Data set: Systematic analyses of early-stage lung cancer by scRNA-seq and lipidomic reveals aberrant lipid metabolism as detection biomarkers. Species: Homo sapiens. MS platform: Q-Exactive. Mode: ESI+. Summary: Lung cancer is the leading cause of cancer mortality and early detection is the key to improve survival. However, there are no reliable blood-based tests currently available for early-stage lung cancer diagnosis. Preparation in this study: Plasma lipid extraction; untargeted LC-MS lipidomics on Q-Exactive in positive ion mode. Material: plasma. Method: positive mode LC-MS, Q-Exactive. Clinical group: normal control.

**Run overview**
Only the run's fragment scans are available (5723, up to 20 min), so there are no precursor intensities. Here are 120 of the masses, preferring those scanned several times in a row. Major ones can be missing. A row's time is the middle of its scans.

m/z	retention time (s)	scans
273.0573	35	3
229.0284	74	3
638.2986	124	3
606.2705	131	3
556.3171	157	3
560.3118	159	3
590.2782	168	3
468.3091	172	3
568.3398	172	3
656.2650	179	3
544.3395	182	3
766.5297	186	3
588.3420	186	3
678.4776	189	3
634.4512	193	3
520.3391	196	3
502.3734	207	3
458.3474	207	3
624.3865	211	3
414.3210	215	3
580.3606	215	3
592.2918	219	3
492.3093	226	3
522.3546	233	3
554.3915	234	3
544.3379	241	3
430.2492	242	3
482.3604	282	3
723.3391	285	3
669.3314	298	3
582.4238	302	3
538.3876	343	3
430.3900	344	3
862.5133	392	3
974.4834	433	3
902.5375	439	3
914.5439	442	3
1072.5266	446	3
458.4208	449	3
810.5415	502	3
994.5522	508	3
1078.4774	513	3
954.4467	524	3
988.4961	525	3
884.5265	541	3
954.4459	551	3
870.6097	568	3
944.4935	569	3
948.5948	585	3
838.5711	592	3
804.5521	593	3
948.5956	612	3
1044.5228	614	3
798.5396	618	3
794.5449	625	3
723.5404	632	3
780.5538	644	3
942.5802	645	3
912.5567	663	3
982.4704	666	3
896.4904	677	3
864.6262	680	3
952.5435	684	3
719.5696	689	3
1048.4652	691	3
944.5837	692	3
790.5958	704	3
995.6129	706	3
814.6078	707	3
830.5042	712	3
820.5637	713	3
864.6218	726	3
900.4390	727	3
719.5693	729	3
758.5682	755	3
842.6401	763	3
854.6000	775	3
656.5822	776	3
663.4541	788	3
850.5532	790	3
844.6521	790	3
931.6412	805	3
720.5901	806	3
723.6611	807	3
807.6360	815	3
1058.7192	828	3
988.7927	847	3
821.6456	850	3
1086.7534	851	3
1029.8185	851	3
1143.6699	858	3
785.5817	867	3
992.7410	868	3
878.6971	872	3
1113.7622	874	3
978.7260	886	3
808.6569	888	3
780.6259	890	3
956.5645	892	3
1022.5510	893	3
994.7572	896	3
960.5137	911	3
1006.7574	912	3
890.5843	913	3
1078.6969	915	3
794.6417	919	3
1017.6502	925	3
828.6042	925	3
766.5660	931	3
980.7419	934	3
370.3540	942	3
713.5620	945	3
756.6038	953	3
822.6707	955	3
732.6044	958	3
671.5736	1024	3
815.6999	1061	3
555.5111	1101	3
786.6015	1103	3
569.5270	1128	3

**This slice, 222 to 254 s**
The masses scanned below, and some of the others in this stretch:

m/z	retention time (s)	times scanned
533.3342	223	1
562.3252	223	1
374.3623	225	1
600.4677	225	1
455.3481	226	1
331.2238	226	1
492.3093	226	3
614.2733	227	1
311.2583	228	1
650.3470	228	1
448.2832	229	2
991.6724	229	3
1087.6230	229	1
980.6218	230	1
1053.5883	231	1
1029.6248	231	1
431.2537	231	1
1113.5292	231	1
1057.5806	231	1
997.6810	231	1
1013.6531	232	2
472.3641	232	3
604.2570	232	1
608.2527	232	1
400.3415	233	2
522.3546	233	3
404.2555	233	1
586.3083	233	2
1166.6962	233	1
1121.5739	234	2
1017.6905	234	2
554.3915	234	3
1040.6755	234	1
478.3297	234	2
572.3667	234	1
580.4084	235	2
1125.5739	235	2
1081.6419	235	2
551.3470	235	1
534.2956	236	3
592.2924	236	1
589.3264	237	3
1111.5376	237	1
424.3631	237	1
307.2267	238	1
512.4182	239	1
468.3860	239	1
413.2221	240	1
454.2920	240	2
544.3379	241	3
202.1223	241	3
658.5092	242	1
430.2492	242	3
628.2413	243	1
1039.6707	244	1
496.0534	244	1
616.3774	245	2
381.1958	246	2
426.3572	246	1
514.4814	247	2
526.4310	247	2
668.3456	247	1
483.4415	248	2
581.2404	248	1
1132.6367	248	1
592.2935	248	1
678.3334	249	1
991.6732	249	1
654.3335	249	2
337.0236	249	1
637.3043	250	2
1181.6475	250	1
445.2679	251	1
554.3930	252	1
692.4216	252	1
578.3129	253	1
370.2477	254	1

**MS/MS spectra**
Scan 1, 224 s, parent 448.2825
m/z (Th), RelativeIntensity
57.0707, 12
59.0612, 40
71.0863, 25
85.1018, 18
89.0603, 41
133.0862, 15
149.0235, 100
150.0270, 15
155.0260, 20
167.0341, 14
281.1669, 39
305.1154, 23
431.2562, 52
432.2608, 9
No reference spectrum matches. Formula: undetermined. Mass differences fit NH3 to 431.2562. Low-mass fragments fit 89.0603 C4H9O2+, 85.1018 C6H13+, 71.0863 C5H11+, 59.0612 C2H7N2+, 57.0707 C4H9+. Often a marker: 89.0603 (polyethylene glycol unit); isomers are possible.

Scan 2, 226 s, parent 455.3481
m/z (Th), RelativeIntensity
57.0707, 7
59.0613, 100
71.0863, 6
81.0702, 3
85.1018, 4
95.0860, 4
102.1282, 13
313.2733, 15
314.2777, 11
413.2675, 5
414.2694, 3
Best ion formula, uncertain: C25H47N2O5+. Another ion of the same compound would help confirm this.
Annotated peaks:
  313.2733: C19H37O3+
  102.1282: C6H16N+
  95.0860: C7H11+
  85.1018: C6H13+
  71.0863: C5H11+
  59.0613: C2H7N2+
  57.0707: C4H9+

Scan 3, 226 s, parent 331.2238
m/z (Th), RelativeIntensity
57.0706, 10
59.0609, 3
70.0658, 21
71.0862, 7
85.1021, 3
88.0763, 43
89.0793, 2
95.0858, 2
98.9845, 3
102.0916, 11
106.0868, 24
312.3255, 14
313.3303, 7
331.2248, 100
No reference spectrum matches. Ranked ion formulas (unconfirmed): C16H31N2O5+, score 0.25. Low-mass fragments fit 106.0868 C4H12NO2+, 95.0858 C7H11+, 88.0763 C4H10NO+, 85.1021 C6H13+, 71.0862 C5H11+, 70.0658 C4H8N+, 59.0609 C2H7N2+, 57.0706 C4H9+. Often a marker: 70.0658 (proline immonium); isomers are possible.

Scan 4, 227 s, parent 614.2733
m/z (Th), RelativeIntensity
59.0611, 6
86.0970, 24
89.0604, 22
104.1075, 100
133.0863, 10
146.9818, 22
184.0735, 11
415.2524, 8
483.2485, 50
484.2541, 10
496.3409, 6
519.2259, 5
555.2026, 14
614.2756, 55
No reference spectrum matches. Formula: undetermined. Mass differences fit C3H9N to 555.2026. Low-mass fragments fit 104.1075 C5H14NO+, 89.0604 C4H9O2+, 86.0970 C5H12N+, 59.0611 C2H7N2+. Often a marker: 104.1075 (choline), 89.0604 (polyethylene glycol unit); isomers are possible.

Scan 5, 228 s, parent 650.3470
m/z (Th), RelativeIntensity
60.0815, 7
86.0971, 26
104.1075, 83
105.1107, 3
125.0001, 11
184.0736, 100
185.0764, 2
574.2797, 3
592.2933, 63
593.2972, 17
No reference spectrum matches. Formula: undetermined. Low-mass fragments fit 104.1075 C5H14NO+, 86.0971 C5H12N+, 60.0815 C3H10N+. Often a marker: 104.1075 (choline); isomers are possible.

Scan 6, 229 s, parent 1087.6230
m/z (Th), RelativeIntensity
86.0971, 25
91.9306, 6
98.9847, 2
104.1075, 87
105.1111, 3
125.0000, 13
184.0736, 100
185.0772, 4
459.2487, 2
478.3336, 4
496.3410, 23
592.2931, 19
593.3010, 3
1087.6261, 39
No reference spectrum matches. Formula: undetermined. Low-mass fragments fit 104.1075 C5H14NO+, 86.0971 C5H12N+. Often a marker: 104.1075 (choline); isomers are possible.

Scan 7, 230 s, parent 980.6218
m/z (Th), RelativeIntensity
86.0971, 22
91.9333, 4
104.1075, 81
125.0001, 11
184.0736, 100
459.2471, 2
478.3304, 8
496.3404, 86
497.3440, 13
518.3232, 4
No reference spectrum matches. Formula: undetermined. Low-mass fragments fit 104.1075 C5H14NO+, 86.0971 C5H12N+. Often a marker: 104.1075 (choline); isomers are possible.

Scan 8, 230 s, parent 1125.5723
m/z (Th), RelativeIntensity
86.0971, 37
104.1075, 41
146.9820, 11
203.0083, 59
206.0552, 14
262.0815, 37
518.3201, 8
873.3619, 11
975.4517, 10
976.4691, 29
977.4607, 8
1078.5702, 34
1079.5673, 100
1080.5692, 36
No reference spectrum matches. Formula: undetermined. Mass differences fit CH2O2 to 1079.5673. Low-mass fragments fit 104.1075 C5H14NO+, 86.0971 C5H12N+. Often a marker: 104.1075 (choline); isomers are possible.

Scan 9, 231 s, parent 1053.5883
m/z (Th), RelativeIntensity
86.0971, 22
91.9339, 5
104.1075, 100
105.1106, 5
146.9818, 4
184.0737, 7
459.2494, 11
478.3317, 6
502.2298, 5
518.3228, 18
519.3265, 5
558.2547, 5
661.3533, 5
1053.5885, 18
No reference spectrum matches. Formula: undetermined. Low-mass fragments fit 104.1075 C5H14NO+, 86.0971 C5H12N+. Often a marker: 104.1075 (choline); isomers are possible.

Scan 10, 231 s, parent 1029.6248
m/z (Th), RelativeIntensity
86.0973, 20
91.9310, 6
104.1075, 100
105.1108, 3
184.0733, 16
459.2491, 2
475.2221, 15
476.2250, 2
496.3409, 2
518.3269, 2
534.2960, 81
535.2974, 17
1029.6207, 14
Best ion formula, uncertain: C48H100KN2O14P2+. Another ion of the same compound would help confirm this.
Annotated peaks:
  1029.6207: C48H100KN2O14P2+ precursor
  104.1075: C5H14NO+
  86.0973: C5H12N+

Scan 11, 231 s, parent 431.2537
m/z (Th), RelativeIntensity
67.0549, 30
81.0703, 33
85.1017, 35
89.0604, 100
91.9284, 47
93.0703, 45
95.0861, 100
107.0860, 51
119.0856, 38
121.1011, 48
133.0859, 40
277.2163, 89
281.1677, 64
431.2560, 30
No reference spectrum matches. Ranked ion formulas (unconfirmed): C24H35N2O5+, score 0.22; C22H40O6P+, score 0.10. Low-mass fragments fit 121.1011 C9H13+, 119.0856 C9H11+, 107.0860 C8H11+, 95.0861 C7H11+, 93.0703 C7H9+, 89.0604 C4H9O2+, 85.1017 C6H13+, 81.0703 C6H9+, 67.0549 C5H7+. Often a marker: 89.0604 (polyethylene glycol unit); isomers are possible.

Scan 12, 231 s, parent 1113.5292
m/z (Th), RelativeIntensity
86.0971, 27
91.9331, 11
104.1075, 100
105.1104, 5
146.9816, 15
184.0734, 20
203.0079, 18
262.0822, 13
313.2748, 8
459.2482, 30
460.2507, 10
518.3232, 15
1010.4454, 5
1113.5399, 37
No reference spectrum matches. Formula: undetermined. Low-mass fragments fit 104.1075 C5H14NO+, 86.0971 C5H12N+. Often a marker: 104.1075 (choline); isomers are possible.

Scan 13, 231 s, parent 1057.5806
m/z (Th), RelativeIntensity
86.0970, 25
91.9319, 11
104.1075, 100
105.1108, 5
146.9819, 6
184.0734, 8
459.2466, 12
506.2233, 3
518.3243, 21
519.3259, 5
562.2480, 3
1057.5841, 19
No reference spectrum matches. Formula: undetermined. Low-mass fragments fit 104.1075 C5H14NO+, 86.0970 C5H12N+. Often a marker: 104.1075 (choline); isomers are possible.

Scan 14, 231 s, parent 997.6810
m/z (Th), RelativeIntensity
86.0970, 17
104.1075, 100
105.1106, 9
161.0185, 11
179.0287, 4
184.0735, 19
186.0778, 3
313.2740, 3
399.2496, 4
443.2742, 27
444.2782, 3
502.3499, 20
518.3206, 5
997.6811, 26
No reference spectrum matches. Formula: undetermined. Low-mass fragments fit 104.1075 C5H14NO+, 86.0970 C5H12N+. Often a marker: 104.1075 (choline); isomers are possible.

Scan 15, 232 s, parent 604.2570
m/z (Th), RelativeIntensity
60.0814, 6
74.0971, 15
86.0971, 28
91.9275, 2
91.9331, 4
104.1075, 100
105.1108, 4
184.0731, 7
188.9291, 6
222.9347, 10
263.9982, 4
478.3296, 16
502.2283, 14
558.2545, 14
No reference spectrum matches. Formula: undetermined. Mass differences fit CH2O2 to 558.2545. Low-mass fragments fit 104.1075 C5H14NO+, 86.0971 C5H12N+, 74.0971 C4H12N+, 60.0814 C3H10N+. Often a marker: 104.1075 (choline); isomers are possible.

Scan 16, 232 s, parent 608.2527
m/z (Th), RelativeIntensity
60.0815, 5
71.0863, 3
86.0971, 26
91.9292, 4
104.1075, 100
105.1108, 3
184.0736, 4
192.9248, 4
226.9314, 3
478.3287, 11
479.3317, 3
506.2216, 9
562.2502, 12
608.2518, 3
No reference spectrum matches. Formula: undetermined. Mass differences fit CH2O2 to 562.2502. Low-mass fragments fit 104.1075 C5H14NO+, 86.0971 C5H12N+. Often a marker: 104.1075 (choline); isomers are possible.

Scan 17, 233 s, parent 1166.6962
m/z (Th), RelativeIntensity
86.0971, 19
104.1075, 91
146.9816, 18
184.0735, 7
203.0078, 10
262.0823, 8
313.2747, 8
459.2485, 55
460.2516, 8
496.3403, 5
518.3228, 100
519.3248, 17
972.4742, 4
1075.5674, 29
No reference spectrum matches. Formula: undetermined. Low-mass fragments fit 104.1075 C5H14NO+, 86.0971 C5H12N+. Often a marker: 104.1075 (choline); isomers are possible.

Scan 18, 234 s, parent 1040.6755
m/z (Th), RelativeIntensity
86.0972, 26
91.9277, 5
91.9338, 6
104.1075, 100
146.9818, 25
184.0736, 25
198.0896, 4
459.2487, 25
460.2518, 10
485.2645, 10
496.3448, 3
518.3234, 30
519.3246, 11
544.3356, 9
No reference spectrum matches. Formula: undetermined. Low-mass fragments fit 104.1075 C5H14NO+, 86.0972 C5H12N+. Often a marker: 104.1075 (choline); isomers are possible.

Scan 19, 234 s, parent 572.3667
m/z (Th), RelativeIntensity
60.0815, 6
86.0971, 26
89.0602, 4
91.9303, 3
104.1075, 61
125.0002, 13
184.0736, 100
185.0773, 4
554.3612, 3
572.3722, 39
Tentatively the lipid LPC 22:4 (C30H54NO7P, [M+H]+).
Annotated peaks:
  572.3722: C30H55NO7P+ precursor
  125.0002: C2H6O4P+
  104.1075: C5H14NO+
  86.0971: C5H12N+
  60.0815: C3H10N+

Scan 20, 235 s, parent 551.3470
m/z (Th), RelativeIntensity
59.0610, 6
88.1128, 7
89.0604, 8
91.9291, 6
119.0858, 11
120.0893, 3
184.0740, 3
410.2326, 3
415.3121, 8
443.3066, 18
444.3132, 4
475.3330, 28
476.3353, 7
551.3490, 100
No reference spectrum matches. Formula: undetermined. Low-mass fragments fit 119.0858 C9H11+, 89.0604 C4H9O2+, 88.1128 C5H14N+, 59.0610 C2H7N2+. Often a marker: 89.0604 (polyethylene glycol unit); isomers are possible.

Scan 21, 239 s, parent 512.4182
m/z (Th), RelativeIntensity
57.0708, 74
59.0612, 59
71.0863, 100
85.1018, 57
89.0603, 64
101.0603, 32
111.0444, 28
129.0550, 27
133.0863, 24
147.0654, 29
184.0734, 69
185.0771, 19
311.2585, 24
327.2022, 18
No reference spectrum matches. Formula: undetermined. Low-mass fragments fit 89.0603 C4H9O2+, 85.1018 C6H13+, 71.0863 C5H11+, 59.0612 C2H7N2+, 57.0708 C4H9+. Often a marker: 89.0603 (polyethylene glycol unit); isomers are possible.

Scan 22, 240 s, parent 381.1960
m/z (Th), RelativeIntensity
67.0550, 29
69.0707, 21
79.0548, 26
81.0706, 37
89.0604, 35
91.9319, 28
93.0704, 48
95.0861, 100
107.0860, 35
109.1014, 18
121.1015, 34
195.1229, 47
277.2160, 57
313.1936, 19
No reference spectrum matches. Formula: undetermined. Low-mass fragments fit 121.1015 C9H13+, 109.1014 C8H13+, 107.0860 C8H11+, 95.0861 C7H11+, 93.0704 C7H9+, 89.0604 C4H9O2+, 81.0706 C6H9+, 79.0548 C6H7+, 69.0707 C5H9+, 67.0550 C5H7+. Often a marker: 89.0604 (polyethylene glycol unit); isomers are possible.

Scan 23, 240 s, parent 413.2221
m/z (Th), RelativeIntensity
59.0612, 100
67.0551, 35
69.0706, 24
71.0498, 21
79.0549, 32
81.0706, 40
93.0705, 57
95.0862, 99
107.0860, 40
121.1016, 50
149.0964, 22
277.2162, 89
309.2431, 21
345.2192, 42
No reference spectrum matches. Formula: undetermined. Low-mass fragments fit 121.1016 C9H13+, 107.0860 C8H11+, 95.0862 C7H11+, 93.0705 C7H9+, 81.0706 C6H9+, 79.0549 C6H7+, 69.0706 C5H9+, 67.0551 C5H7+, 59.0612 C2H7N2+.

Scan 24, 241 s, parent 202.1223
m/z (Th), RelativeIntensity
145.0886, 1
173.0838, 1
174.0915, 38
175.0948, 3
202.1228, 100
Tentatively 6-ethoxy-2,4-dimethylquinoline, CCOc1ccc2nc(C)cc(C)c2c1 (C13H15NO, [M+H]+).
Annotated peaks:
  202.1228: C13H16NO+ precursor
  174.0915: C11H12NO+ loss of C2H4
Ranked candidates for C13H15NO [M+H]+:
  6-ethoxy-2,4-dimethylquinoline, CCOc1ccc2nc(C)cc(C)c2c1 67%
  not listed 33%

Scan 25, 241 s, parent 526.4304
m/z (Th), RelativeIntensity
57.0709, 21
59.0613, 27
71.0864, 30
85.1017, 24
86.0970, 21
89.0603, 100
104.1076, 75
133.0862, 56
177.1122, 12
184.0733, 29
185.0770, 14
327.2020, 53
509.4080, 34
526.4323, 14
Composition C27H60NO8+; not identified further. Likely class: Organooxygen compounds. A better scan would help confirm this.
Annotated peaks:
  526.4323: C27H60NO8+ precursor
  509.4080: C27H57O8+ loss of NH3
  327.2020: C14H31O8+
  85.1017: C6H13+
  71.0864: C5H11+
  57.0709: C4H9+

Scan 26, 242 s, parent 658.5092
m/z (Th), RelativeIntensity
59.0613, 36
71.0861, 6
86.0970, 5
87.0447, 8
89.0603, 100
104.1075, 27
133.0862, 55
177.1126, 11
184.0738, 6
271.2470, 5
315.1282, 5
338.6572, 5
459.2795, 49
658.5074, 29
Best ion formula, uncertain: C33H72NO11+.
Annotated peaks:
  658.5074: C33H72NO11+ precursor
  459.2795: C20H43O11+
  315.1282: C11H23O10+
  177.1126: C8H17O4+
  133.0862: C6H13O3+
  89.0603: C4H9O2+
  87.0447: C4H7O2+
  71.0861: C5H11+

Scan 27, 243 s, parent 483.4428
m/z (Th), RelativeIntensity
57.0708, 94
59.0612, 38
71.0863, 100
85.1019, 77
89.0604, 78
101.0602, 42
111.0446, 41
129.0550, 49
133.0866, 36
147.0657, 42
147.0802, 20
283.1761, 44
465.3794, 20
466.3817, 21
Likely formula C30H58O4 ([M+H]+, ion C30H59O4+). Likely class: Fatty Acyls.
Annotated peaks:
  147.0802: C10H11O+
  147.0657: C6H11O4+
  129.0550: C6H9O3+
  111.0446: C6H7O2+
  101.0602: C5H9O2+
  85.1019: C6H13+
  71.0863: C5H11+
  57.0708: C4H9+
Ranked candidates for C30H58O4 [M+H]+:
  bis(10-methylundecyl) hexanedioate, CC(C)CCCCCCCCCOC(=O)CCCCC(=O)OCCCCCCCCCC(C)C 7%
  didodecyl hexanedioate, CCCCCCCCCCCCOC(=O)CCCCC(=O)OCCCCCCCCCCCC 4%
  not listed 89%

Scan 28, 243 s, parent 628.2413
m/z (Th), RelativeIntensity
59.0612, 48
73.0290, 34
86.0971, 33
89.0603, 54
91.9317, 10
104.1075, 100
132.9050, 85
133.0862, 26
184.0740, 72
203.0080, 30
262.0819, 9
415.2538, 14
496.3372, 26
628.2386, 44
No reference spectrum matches. Formula: undetermined. Low-mass fragments fit 104.1075 C5H14NO+, 89.0603 C4H9O2+, 86.0971 C5H12N+, 73.0290 C3H5O2+, 59.0612 C2H7N2+. Often a marker: 104.1075 (choline), 89.0603 (polyethylene glycol unit); isomers are possible.

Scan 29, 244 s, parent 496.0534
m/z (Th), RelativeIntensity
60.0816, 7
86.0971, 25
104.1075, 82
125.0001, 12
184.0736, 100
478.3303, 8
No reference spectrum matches. Ranked ion formulas (unconfirmed): C14H19NNaO17+, score 0.11. Low-mass fragments fit 104.1075 C5H14NO+, 86.0971 C5H12N+, 60.0816 C3H10N+. Often a marker: 104.1075 (choline); isomers are possible.

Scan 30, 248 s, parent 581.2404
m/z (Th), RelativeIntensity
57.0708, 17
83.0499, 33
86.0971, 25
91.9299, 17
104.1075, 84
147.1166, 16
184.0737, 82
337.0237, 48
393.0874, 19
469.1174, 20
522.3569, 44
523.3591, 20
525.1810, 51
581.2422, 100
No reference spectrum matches. Formula: undetermined. Mass differences fit C4H8 to 525.1810. Low-mass fragments fit 104.1075 C5H14NO+, 86.0971 C5H12N+, 83.0499 C5H7O+, 57.0708 C4H9+. Often a marker: 104.1075 (choline); isomers are possible.

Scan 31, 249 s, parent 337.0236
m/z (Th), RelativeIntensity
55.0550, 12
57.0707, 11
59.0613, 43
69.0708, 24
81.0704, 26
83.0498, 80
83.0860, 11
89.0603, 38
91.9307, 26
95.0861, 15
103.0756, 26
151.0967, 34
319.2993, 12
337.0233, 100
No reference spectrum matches. Formula: undetermined. Low-mass fragments fit 95.0861 C7H11+, 89.0603 C4H9O2+, 83.0860 C6H11+, 81.0704 C6H9+, 69.0708 C5H9+, 59.0613 C2H7N2+, 57.0707 C4H9+, 55.0550 C4H7+. Often a marker: 89.0603 (polyethylene glycol unit); isomers are possible.

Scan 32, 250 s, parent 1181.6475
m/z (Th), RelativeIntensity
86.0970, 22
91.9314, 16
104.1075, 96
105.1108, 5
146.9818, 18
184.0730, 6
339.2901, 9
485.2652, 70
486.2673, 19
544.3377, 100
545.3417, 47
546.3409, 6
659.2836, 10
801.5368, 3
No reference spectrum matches. Formula: undetermined. Low-mass fragments fit 104.1075 C5H14NO+, 86.0970 C5H12N+. Often a marker: 104.1075 (choline); isomers are possible.

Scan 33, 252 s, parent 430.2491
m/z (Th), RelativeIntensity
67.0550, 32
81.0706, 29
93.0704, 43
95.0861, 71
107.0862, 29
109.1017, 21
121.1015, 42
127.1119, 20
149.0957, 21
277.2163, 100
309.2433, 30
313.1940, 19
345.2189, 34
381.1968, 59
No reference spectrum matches. Formula: undetermined. Low-mass fragments fit 121.1015 C9H13+, 109.1017 C8H13+, 107.0862 C8H11+, 95.0861 C7H11+, 93.0704 C7H9+, 81.0706 C6H9+, 67.0550 C5H7+.

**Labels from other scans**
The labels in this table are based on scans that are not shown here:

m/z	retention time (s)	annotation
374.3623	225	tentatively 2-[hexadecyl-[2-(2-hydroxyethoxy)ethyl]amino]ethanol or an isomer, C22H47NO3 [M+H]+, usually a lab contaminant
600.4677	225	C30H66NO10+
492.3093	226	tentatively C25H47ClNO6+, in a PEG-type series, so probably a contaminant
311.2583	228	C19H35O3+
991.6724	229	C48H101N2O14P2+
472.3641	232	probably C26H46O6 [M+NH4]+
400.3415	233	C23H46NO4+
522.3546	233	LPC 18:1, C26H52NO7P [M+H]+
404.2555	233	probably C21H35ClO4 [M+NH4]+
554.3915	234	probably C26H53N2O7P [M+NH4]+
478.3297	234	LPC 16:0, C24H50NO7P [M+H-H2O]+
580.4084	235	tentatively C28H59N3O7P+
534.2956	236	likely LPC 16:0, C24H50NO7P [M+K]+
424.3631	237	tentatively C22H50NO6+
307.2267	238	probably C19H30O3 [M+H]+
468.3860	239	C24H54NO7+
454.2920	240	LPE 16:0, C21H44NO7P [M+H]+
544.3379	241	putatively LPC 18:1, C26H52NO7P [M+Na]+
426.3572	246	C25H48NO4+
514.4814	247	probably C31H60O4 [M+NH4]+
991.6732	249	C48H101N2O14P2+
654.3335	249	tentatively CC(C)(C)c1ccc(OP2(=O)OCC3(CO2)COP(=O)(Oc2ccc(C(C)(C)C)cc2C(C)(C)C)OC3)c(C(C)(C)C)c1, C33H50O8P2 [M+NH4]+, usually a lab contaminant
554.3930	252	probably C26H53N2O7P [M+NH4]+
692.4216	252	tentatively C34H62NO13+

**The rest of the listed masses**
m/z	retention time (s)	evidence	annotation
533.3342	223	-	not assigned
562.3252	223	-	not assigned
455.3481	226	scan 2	tentatively C25H47N2O5+
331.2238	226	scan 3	not assigned
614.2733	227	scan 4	not assigned
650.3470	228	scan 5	not assigned
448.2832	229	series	probably an ethoxylated polymer, one of a series 44.026 Da apart in neutral mass
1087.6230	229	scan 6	not assigned
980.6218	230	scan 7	not assigned
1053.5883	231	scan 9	not assigned
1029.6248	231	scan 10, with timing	probably [2M+K]+ of the molecule that gives 478.3297 (LPC 16:0)
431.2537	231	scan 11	not assigned
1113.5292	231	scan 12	not assigned
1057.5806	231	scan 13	not assigned
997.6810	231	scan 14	not assigned
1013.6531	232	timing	probably [2M+Na]+ of the molecule that gives 534.2956 (likely LPC 16:0)
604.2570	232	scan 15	not assigned
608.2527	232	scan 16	not assigned
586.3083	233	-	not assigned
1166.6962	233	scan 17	not assigned
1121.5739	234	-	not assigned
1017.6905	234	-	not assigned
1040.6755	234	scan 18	not assigned
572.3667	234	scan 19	tentatively LPC 22:4, C30H54NO7P [M+H]+
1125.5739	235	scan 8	not assigned
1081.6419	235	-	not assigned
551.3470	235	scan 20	not assigned
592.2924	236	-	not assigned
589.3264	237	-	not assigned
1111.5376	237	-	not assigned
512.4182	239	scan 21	not assigned
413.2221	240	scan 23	not assigned
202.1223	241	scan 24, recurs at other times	tentatively 6-ethoxy-2,4-dimethylquinoline, C13H15NO [M+H]+ (perhaps background, or a peak's tail)
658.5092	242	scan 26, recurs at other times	tentatively C33H72NO11+ (perhaps background, or a peak's tail)
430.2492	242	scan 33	not assigned
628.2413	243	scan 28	not assigned
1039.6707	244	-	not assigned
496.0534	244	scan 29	not assigned
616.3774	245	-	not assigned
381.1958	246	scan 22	not assigned
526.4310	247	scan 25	probably C27H60NO8+
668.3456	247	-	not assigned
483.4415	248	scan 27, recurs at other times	probably C30H58O4 [M+H]+ (perhaps background, or a peak's tail)
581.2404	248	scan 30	not assigned
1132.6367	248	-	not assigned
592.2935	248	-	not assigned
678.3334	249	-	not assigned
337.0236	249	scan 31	not assigned
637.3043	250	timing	probably [M+H]+ of the molecule that gives 654.3335 (C33H50O8P2), usually a lab contaminant
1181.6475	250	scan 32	not assigned
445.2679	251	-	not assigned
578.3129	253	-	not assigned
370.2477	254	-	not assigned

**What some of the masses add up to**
- At 234 s, 2 masses probably come from one molecule, LPC 16:0 (C24H50NO7P): 478.3297 [M+H-H2O]+ and 1029.6248 [2M+K]+.
- At 236 s, 2 masses probably come from one molecule, likely LPC 16:0 (C24H50NO7P): 534.2956 [M+K]+ and 1013.6531 [2M+Na]+.
- At 249 s, 2 masses probably come from one molecule, tentatively CC(C)(C)c1ccc(OP2(=O)OCC3(CO2)COP(=O)(Oc2ccc(C(C)(C)C)cc2C(C)(C)C)OC3)c(C(C)(C)C)c1 (C33H50O8P2), usually a lab contaminant: 654.3335 [M+NH4]+ and 637.3043 [M+H]+.